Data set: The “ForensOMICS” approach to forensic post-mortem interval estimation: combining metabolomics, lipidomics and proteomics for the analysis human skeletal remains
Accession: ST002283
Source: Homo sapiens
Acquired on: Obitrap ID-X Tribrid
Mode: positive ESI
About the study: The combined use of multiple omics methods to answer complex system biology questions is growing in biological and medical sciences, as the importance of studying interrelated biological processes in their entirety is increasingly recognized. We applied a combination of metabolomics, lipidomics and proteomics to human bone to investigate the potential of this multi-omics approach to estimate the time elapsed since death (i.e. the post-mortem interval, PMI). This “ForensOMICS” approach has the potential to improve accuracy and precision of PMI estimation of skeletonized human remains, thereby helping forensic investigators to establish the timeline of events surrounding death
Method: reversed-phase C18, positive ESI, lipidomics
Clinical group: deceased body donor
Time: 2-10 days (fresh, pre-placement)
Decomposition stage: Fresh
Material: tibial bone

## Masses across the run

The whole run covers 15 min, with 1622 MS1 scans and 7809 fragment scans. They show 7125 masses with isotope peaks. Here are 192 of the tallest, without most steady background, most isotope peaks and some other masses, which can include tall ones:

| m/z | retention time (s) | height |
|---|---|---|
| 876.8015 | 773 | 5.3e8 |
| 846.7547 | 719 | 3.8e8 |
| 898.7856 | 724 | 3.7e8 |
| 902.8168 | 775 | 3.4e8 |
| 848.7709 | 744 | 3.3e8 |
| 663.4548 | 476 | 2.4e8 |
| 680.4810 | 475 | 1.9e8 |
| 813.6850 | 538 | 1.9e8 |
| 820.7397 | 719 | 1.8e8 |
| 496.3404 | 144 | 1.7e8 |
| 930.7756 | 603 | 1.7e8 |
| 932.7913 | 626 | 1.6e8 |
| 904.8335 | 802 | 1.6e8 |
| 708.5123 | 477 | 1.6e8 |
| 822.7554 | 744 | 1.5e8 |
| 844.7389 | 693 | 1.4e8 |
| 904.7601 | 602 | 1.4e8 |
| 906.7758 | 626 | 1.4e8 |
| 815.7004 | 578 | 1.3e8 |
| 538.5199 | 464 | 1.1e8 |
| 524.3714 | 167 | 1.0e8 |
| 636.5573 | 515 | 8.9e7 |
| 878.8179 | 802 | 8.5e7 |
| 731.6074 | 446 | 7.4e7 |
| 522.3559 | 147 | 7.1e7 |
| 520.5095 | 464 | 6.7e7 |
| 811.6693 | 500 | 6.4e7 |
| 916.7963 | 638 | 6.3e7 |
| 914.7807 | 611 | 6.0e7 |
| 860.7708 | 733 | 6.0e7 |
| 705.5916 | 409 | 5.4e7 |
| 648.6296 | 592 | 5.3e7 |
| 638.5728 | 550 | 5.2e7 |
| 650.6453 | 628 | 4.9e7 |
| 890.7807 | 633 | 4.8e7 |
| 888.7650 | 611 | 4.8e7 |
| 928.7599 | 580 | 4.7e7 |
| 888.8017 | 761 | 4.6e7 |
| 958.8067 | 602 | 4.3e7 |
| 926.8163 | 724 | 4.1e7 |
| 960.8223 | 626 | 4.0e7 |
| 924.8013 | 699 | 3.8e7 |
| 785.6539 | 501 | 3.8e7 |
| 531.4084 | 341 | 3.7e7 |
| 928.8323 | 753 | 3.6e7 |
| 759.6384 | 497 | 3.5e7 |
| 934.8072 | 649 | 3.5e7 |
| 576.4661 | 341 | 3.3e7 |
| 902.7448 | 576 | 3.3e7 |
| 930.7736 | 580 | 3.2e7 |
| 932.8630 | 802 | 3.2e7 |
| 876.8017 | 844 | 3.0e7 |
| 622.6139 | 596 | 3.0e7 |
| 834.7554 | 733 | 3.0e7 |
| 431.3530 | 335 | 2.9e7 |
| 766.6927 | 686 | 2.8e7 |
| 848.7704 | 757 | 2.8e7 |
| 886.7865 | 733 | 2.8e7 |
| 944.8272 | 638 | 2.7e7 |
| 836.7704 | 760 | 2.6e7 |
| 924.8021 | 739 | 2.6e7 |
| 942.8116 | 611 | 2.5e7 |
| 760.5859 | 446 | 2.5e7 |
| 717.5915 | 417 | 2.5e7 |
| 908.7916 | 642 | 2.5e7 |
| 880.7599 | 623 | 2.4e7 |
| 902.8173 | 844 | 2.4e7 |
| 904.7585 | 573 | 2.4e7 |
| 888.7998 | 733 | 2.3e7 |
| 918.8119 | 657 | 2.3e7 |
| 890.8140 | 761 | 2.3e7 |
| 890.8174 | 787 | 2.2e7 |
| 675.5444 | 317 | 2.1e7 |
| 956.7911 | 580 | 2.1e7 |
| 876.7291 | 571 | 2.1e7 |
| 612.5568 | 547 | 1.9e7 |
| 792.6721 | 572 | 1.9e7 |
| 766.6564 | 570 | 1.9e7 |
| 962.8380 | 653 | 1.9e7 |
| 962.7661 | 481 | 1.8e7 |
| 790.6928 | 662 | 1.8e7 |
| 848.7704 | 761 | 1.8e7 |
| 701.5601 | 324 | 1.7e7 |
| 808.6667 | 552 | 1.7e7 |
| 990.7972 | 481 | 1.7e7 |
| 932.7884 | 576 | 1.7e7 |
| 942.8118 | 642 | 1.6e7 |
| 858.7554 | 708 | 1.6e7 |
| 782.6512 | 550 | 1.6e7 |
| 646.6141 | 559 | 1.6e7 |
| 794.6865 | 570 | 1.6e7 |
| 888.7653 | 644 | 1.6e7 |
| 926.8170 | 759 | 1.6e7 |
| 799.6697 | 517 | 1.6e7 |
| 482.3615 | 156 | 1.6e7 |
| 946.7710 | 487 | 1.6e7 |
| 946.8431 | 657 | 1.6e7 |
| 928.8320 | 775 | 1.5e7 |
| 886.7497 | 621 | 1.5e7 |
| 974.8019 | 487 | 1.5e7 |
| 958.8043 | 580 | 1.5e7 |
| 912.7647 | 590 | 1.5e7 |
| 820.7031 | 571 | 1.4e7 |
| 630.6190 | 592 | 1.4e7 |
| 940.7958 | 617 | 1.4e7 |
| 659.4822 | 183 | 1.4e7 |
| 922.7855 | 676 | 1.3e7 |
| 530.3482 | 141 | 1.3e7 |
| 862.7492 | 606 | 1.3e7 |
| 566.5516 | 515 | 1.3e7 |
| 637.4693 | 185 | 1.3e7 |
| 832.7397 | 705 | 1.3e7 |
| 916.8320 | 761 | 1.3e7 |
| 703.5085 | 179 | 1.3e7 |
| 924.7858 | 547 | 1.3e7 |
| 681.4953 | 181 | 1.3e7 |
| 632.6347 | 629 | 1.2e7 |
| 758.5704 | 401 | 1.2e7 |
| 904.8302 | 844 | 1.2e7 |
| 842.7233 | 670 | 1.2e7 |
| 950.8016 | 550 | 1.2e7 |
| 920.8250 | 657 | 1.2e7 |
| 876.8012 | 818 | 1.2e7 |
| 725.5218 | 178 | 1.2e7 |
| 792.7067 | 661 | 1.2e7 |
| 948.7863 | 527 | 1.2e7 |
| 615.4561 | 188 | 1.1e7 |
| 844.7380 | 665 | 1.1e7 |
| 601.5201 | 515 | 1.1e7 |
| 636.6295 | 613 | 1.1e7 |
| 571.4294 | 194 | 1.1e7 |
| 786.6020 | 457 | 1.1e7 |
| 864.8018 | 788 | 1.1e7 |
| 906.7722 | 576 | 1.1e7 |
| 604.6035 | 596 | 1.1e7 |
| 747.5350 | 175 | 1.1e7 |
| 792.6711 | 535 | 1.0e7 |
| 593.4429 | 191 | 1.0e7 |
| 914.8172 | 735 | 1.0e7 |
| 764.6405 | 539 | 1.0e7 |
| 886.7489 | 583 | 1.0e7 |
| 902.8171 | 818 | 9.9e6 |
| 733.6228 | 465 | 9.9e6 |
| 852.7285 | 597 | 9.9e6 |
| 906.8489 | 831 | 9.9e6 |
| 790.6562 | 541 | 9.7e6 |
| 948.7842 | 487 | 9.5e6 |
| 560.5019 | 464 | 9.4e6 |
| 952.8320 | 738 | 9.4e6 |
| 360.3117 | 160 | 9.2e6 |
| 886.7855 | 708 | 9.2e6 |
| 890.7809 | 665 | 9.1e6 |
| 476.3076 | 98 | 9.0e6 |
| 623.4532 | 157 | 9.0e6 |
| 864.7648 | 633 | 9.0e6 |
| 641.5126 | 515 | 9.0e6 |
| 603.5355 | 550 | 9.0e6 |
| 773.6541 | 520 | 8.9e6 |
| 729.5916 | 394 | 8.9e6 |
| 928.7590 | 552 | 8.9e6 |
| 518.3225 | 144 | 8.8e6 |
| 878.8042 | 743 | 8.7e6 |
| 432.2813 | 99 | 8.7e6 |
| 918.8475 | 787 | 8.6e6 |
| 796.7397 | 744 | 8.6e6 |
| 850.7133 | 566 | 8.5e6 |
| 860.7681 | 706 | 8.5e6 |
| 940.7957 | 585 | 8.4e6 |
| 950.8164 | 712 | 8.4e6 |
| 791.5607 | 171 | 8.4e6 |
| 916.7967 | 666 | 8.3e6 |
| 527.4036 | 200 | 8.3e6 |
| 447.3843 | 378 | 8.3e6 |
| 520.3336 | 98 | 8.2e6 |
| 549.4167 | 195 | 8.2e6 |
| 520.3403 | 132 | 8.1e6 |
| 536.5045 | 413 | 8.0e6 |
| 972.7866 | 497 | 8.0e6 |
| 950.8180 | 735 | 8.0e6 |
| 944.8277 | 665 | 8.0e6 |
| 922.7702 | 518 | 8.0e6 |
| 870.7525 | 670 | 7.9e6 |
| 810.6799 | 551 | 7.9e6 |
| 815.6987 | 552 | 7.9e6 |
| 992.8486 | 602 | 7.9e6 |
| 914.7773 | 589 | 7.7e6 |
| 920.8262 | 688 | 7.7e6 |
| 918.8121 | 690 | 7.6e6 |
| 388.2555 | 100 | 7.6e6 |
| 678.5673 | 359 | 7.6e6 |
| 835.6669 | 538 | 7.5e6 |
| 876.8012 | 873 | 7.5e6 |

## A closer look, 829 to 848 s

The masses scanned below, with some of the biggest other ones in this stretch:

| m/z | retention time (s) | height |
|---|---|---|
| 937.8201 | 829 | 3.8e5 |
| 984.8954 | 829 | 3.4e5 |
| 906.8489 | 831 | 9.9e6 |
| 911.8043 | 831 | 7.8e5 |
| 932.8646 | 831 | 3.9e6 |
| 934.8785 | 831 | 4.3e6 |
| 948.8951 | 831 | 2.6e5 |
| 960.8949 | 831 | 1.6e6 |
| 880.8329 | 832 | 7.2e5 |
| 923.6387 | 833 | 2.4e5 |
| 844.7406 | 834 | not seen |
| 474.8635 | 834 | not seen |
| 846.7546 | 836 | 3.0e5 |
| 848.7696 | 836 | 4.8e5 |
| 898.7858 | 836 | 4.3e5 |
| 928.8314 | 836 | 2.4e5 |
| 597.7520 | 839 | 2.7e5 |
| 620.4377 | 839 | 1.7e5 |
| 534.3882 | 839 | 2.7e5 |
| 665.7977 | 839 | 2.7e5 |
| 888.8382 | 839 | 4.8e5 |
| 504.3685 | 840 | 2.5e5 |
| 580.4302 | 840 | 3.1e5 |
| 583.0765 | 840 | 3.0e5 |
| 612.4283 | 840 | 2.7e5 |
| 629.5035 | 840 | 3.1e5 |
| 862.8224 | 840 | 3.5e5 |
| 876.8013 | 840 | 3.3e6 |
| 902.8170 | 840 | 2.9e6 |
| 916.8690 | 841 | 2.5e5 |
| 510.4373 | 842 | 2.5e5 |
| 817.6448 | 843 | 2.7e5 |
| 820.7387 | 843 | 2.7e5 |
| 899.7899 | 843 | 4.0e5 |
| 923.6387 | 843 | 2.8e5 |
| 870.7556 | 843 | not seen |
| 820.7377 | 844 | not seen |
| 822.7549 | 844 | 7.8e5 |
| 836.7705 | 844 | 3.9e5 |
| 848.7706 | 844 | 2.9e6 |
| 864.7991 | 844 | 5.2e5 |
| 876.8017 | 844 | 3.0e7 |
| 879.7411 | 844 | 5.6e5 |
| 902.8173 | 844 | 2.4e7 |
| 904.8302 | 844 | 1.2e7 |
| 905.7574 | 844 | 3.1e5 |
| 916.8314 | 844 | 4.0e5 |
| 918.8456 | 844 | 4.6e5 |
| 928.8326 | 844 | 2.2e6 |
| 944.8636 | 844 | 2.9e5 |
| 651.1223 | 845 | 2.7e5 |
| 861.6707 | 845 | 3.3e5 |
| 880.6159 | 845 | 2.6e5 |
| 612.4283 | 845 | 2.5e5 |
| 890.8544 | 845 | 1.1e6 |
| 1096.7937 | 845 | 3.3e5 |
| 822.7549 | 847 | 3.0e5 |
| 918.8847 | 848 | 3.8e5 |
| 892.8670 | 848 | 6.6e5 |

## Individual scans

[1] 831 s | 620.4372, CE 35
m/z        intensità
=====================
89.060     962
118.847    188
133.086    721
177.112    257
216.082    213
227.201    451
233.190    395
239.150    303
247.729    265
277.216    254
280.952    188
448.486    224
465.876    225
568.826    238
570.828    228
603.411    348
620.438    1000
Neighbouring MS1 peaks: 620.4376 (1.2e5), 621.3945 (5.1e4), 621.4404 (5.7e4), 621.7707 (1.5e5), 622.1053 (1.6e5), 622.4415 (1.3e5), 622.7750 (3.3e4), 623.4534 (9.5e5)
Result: Ion formula C32H62NO10+; adduct and structure open. (p = 0.97)

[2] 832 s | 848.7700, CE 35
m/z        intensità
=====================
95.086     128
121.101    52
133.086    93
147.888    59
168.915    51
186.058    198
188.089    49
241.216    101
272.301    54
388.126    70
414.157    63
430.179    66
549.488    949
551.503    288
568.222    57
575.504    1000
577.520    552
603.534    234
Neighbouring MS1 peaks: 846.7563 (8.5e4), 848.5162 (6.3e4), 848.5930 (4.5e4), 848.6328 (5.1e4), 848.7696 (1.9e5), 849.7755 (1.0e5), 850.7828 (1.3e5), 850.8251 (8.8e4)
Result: Assigned ions: 577.520 C37H69O4+, 575.504 C37H67O4+, 549.488 C35H65O4+. Lipid: TG 50:2 (C53H98O6, [M+NH4]+).

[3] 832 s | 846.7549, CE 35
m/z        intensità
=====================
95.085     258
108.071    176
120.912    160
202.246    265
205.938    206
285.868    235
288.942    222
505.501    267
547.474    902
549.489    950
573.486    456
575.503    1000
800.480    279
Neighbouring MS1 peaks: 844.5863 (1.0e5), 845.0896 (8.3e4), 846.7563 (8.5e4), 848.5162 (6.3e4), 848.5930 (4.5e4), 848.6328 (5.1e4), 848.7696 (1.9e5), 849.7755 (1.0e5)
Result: [M+NH4]+ of TG 50:3, C53H96O6 (rule-based lipid annotation).

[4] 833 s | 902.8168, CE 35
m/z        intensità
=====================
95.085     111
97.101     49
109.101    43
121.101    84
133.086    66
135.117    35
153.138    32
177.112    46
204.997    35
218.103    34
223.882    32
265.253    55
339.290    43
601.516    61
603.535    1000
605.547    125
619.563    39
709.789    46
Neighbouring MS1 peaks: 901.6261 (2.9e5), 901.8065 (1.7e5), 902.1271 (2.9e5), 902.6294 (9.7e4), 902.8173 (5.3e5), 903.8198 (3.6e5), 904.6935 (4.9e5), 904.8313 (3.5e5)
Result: Peaks explained: 603.535 C39H71O4+, 601.516 C39H69O4+, 121.101 C9H13+, 95.085 C7H11+. Ion formula probably C57H108NO6+.

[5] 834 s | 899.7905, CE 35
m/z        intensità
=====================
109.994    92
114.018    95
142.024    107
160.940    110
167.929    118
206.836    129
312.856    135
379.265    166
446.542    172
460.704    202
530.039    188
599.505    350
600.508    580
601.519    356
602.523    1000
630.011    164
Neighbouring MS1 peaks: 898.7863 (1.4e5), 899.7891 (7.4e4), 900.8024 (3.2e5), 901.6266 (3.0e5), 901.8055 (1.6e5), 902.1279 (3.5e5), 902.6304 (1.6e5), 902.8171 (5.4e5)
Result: Ion formula C57H104NO6+; adduct and structure open. What was isolated is the M+1 isotope of that ion.

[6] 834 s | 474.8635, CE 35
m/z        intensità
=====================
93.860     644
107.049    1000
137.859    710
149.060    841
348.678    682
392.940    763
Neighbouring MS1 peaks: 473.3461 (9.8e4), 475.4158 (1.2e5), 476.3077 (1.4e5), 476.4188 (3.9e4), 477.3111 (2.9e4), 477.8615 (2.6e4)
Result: Likely inorganic or metal-containing ion. (p = 0.65)

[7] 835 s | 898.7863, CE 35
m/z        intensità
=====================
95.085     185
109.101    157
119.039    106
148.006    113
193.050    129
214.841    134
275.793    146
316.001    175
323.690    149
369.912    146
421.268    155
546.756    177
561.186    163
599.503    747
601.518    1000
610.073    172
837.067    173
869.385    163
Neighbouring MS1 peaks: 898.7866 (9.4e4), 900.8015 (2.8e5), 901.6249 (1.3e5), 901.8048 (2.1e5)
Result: Ion formula probably C57H104NO6+.

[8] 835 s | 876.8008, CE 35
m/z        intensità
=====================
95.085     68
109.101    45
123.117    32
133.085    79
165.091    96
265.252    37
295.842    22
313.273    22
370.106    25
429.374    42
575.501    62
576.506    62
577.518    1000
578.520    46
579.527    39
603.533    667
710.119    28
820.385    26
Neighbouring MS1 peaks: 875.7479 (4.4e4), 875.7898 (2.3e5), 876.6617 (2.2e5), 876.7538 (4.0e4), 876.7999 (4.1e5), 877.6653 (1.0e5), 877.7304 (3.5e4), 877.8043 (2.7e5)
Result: Assigned product ions: 603.533 C39H71O4+, 577.518 C37H69O4+. triacylglycerol; TG 52:2; C55H102O6; [M+NH4]+.

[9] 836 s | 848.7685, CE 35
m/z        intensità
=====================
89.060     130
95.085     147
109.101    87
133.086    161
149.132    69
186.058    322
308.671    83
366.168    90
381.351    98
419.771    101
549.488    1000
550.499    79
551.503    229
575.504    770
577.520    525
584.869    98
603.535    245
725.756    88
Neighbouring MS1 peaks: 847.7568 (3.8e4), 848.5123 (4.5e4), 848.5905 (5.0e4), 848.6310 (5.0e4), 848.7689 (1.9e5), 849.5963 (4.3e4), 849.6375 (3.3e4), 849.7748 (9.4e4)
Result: Fragments: 603.535 C39H71O4+, 577.520 C37H69O4+, 575.504 C37H67O4+, 549.488 C35H65O4+. [M+NH4]+ of TG 50:2, C53H98O6 (rule-based lipid annotation).

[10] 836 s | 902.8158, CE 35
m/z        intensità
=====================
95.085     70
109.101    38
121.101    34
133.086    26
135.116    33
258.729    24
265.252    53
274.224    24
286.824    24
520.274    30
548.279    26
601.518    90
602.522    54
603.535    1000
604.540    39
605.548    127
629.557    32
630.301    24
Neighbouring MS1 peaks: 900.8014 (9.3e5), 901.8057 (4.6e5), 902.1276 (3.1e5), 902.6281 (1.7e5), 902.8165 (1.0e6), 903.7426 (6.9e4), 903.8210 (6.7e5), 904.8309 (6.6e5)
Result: Level 3: TG 54:3 | C57H104O6 | [M+NH4]+.

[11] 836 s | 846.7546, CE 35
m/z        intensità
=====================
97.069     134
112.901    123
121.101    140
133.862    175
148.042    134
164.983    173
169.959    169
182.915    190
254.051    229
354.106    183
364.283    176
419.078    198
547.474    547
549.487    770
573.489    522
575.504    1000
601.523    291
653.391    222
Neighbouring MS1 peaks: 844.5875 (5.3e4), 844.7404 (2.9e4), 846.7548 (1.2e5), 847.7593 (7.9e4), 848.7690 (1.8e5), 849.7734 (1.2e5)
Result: Peaks explained: 575.504 C37H67O4+, 573.489 C37H65O4+, 549.487 C35H65O4+, 547.474 C35H63O4+. Lipid: TG 50:3 (C53H96O6, [M+NH4]+). Only the total of carbons and double bonds is known.

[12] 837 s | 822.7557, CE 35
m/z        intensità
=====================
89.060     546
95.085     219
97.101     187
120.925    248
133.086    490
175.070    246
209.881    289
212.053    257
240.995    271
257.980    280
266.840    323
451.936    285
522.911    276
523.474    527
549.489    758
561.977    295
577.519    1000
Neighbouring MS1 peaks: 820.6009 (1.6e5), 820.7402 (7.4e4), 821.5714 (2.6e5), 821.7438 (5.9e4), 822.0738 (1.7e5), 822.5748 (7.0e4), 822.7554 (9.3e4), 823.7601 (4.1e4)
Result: Assigned ions: 577.519 C37H69O4+, 549.489 C35H65O4+, 523.474 C33H63O4+, 95.085 C7H11+. [M+NH4]+ of TG 48:1, C51H96O6 (rule-based lipid annotation).

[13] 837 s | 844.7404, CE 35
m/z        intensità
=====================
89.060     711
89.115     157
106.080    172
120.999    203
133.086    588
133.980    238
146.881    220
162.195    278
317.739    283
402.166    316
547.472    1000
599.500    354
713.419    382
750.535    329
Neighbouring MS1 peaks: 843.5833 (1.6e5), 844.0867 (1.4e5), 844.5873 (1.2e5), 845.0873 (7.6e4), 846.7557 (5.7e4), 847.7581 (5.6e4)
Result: Level 3: TG 50:4 | C53H94O6 | [M+NH4]+.

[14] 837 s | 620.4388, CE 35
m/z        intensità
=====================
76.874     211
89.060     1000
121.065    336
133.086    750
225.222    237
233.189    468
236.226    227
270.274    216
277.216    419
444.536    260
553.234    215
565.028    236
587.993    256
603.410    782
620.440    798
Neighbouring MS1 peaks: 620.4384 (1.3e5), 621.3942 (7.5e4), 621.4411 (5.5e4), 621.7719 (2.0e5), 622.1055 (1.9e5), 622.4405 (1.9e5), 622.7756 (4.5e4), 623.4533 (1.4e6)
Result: Likely formula C32H58O10 ([M+NH4]+, ion C32H62NO10+). (p = 0.91).
Chance of each structure for C32H58O10 [M+NH4]+: 28% Igepal CA, CC(C)(C)CC(C)(C)c1ccc(OCCOCCOCCOCCOCCOCCOCCOCCOCCO)cc1; 17% CCCCCCCCc1ccc(OCCOCCOCCOCCOCCOCCOCCOCCOCCO)cc1; 3% CCCCCCCCc1ccccc1OCCOCCOCCOCCOCCOCCOCCOCCOCCO; 52% other

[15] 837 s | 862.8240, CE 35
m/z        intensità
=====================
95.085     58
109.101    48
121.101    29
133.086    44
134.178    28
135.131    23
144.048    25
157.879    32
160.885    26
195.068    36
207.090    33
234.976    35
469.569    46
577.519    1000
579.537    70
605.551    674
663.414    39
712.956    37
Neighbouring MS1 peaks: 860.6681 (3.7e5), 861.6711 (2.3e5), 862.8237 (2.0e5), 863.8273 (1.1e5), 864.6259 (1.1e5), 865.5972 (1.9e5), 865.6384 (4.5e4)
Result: Assigned product ions: 605.551 C39H73O4+, 577.519 C37H69O4+, 109.101 C8H13+, 95.085 C7H11+. Likely formula C55H104O5 ([M+NH4]+, ion C55H108NO5+). (p = 0.96) Class: Glycerolipids.

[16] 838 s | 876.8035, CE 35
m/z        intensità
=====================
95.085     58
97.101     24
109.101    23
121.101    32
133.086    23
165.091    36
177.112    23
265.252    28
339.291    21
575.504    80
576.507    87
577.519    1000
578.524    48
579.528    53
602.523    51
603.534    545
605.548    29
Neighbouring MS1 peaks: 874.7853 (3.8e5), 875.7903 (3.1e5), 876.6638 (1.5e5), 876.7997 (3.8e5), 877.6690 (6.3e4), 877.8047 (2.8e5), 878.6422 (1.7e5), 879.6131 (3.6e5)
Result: Level 3: TG 52:2 | C55H102O6 | [M+NH4]+. Sum composition; the individual chains are not resolved.

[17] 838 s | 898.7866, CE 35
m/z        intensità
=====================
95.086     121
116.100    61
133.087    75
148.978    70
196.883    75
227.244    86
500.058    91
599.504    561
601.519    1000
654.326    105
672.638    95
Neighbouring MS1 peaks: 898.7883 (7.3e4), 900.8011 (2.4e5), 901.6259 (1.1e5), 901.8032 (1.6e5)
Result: Likely formula C57H100O6 ([M+NH4]+, ion C57H104NO6+). (p = 0.93)

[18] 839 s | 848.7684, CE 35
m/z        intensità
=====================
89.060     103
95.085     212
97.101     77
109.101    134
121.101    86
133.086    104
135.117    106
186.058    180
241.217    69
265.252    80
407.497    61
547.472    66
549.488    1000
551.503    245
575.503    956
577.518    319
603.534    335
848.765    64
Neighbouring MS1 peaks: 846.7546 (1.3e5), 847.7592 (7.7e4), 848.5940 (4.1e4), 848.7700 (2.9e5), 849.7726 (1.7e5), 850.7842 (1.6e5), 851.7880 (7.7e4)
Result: Assigned product ions: 603.534 C39H71O4+, 575.503 C37H67O4+, 549.488 C35H65O4+. triacylglycerol; TG 50:2; C53H98O6; [M+NH4]+.

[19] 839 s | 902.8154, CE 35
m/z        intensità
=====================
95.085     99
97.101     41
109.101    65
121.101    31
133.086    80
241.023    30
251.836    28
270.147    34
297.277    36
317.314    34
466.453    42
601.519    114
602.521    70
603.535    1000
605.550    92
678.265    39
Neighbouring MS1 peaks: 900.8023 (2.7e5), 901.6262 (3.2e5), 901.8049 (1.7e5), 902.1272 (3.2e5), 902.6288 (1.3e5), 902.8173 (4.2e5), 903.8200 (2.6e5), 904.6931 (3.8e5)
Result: [M+NH4]+ of TG 54:3, C57H104O6 (rule-based lipid annotation).

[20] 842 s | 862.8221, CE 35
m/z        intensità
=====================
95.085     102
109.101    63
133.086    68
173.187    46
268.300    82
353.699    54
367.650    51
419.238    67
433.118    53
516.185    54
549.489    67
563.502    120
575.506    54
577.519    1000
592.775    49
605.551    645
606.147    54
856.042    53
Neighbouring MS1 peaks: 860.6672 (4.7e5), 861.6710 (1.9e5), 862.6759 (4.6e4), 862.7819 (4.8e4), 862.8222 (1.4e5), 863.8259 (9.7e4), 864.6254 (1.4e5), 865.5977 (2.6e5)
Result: Fragment formulas: 605.551 C39H73O4+, 577.519 C37H69O4+, 563.502 C36H67O4+, 549.489 C35H65O4+, 268.300 C18H38N+, 95.085 C7H11+. Likely formula C55H104O5 ([M+NH4]+, ion C55H108NO5+). (p = 0.96)

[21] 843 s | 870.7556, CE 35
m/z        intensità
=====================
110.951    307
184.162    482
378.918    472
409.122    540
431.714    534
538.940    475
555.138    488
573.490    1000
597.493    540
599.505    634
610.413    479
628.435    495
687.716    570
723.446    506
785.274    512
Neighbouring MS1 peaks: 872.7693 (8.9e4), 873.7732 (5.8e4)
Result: Lipid: TG 52:5 (C55H96O6, [M+NH4]+).

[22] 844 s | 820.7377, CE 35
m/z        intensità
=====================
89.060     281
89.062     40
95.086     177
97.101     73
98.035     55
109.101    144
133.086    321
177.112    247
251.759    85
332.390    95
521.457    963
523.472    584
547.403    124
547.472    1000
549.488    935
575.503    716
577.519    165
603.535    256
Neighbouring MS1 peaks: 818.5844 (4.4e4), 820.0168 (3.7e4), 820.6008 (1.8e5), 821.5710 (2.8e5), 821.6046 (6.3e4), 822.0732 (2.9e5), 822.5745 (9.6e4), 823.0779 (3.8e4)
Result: Level 3: TG 48:2 | C51H94O6 | [M+NH4]+.

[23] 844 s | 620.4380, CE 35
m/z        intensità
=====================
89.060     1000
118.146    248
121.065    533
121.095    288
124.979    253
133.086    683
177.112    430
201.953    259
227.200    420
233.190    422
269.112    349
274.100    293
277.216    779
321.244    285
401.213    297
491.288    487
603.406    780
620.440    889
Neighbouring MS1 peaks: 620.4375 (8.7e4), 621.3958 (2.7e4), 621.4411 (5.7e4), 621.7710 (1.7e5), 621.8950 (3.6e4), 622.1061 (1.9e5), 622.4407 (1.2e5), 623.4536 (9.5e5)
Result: Ion formula C32H62NO10+; adduct and structure open. (p = 0.97)

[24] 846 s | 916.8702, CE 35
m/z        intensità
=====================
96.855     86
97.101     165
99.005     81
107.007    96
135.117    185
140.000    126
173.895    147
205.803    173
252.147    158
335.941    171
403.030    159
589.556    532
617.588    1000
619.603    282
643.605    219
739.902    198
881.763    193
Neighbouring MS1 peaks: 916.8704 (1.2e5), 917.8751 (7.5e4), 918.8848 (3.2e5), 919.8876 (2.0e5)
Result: Ion formula probably C59H114NO5+.

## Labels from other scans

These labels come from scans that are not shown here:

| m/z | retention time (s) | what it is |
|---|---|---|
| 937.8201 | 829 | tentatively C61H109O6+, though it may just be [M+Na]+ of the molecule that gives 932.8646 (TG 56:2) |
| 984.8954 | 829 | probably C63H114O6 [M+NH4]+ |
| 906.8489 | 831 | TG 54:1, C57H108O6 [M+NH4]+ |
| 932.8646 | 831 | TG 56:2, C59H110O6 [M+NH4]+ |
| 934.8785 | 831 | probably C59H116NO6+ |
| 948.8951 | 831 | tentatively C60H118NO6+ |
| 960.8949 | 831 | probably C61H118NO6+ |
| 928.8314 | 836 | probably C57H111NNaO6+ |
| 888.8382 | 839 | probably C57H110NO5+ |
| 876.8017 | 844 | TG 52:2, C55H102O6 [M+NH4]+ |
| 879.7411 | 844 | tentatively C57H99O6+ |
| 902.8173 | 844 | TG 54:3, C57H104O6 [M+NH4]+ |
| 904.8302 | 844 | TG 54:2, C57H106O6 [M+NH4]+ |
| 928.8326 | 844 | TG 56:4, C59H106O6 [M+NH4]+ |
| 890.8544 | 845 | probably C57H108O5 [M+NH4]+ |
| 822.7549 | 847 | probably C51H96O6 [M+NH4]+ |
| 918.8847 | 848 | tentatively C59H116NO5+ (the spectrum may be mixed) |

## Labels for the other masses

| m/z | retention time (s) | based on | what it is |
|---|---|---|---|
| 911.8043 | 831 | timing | probably [M+Na]+ of the molecule that gives 906.8489 (TG 54:1) |
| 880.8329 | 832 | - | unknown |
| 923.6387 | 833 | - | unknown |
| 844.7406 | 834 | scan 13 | TG 50:4, C53H94O6 [M+NH4]+ (not in the survey scan, so doubtful) |
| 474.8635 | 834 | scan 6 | probably an inorganic or metal-containing ion (not in the survey scan, so doubtful) |
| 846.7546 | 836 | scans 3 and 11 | TG 50:3, C53H96O6 [M+NH4]+ |
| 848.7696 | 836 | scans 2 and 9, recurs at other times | TG 50:2, C53H98O6 [M+NH4]+ (perhaps background, or a peak's tail) |
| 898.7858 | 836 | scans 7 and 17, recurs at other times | probably C57H100O6 [M+NH4]+ (perhaps background, or a peak's tail) |
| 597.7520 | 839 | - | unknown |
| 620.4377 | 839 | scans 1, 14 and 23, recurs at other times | probably C32H58O10 [M+NH4]+ (perhaps background, or a peak's tail) |
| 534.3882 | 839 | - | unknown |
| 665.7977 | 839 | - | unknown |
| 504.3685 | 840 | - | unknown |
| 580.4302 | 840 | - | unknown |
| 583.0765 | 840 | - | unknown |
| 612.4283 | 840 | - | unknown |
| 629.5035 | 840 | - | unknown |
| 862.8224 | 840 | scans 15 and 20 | probably C55H104O5 [M+NH4]+ |
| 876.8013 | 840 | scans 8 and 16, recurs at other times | TG 52:2, C55H102O6 [M+NH4]+ (perhaps background, or a peak's tail) |
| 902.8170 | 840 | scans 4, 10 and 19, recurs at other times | TG 54:3, C57H104O6 [M+NH4]+ (perhaps background, or a peak's tail) |
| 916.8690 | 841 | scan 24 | tentatively C59H114NO5+ |
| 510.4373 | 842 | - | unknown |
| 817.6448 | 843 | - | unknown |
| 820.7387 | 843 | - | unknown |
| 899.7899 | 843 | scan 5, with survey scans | probably an isotope peak of 898.7859 |
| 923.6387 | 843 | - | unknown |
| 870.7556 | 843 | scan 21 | TG 52:5, C55H96O6 [M+NH4]+ (not in the survey scan, so doubtful) |
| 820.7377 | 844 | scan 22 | TG 48:2, C51H94O6 [M+NH4]+ (not in the survey scan, so doubtful) |
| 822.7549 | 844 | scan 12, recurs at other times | TG 48:1, C51H96O6 [M+NH4]+ (perhaps background, or a peak's tail) |
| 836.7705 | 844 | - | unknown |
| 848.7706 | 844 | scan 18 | TG 50:2, C53H98O6 [M+NH4]+ |
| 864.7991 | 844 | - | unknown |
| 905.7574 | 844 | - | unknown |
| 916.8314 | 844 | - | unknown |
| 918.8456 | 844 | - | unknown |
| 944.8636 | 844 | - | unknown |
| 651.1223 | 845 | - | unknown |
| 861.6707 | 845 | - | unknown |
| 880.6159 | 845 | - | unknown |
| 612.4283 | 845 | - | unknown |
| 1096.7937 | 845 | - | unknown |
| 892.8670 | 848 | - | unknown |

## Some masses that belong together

- At 831 s, 2 masses probably come from one molecule, TG 54:1 (C57H108O6): 906.8489 [M+NH4]+ and 911.8043 [M+Na]+.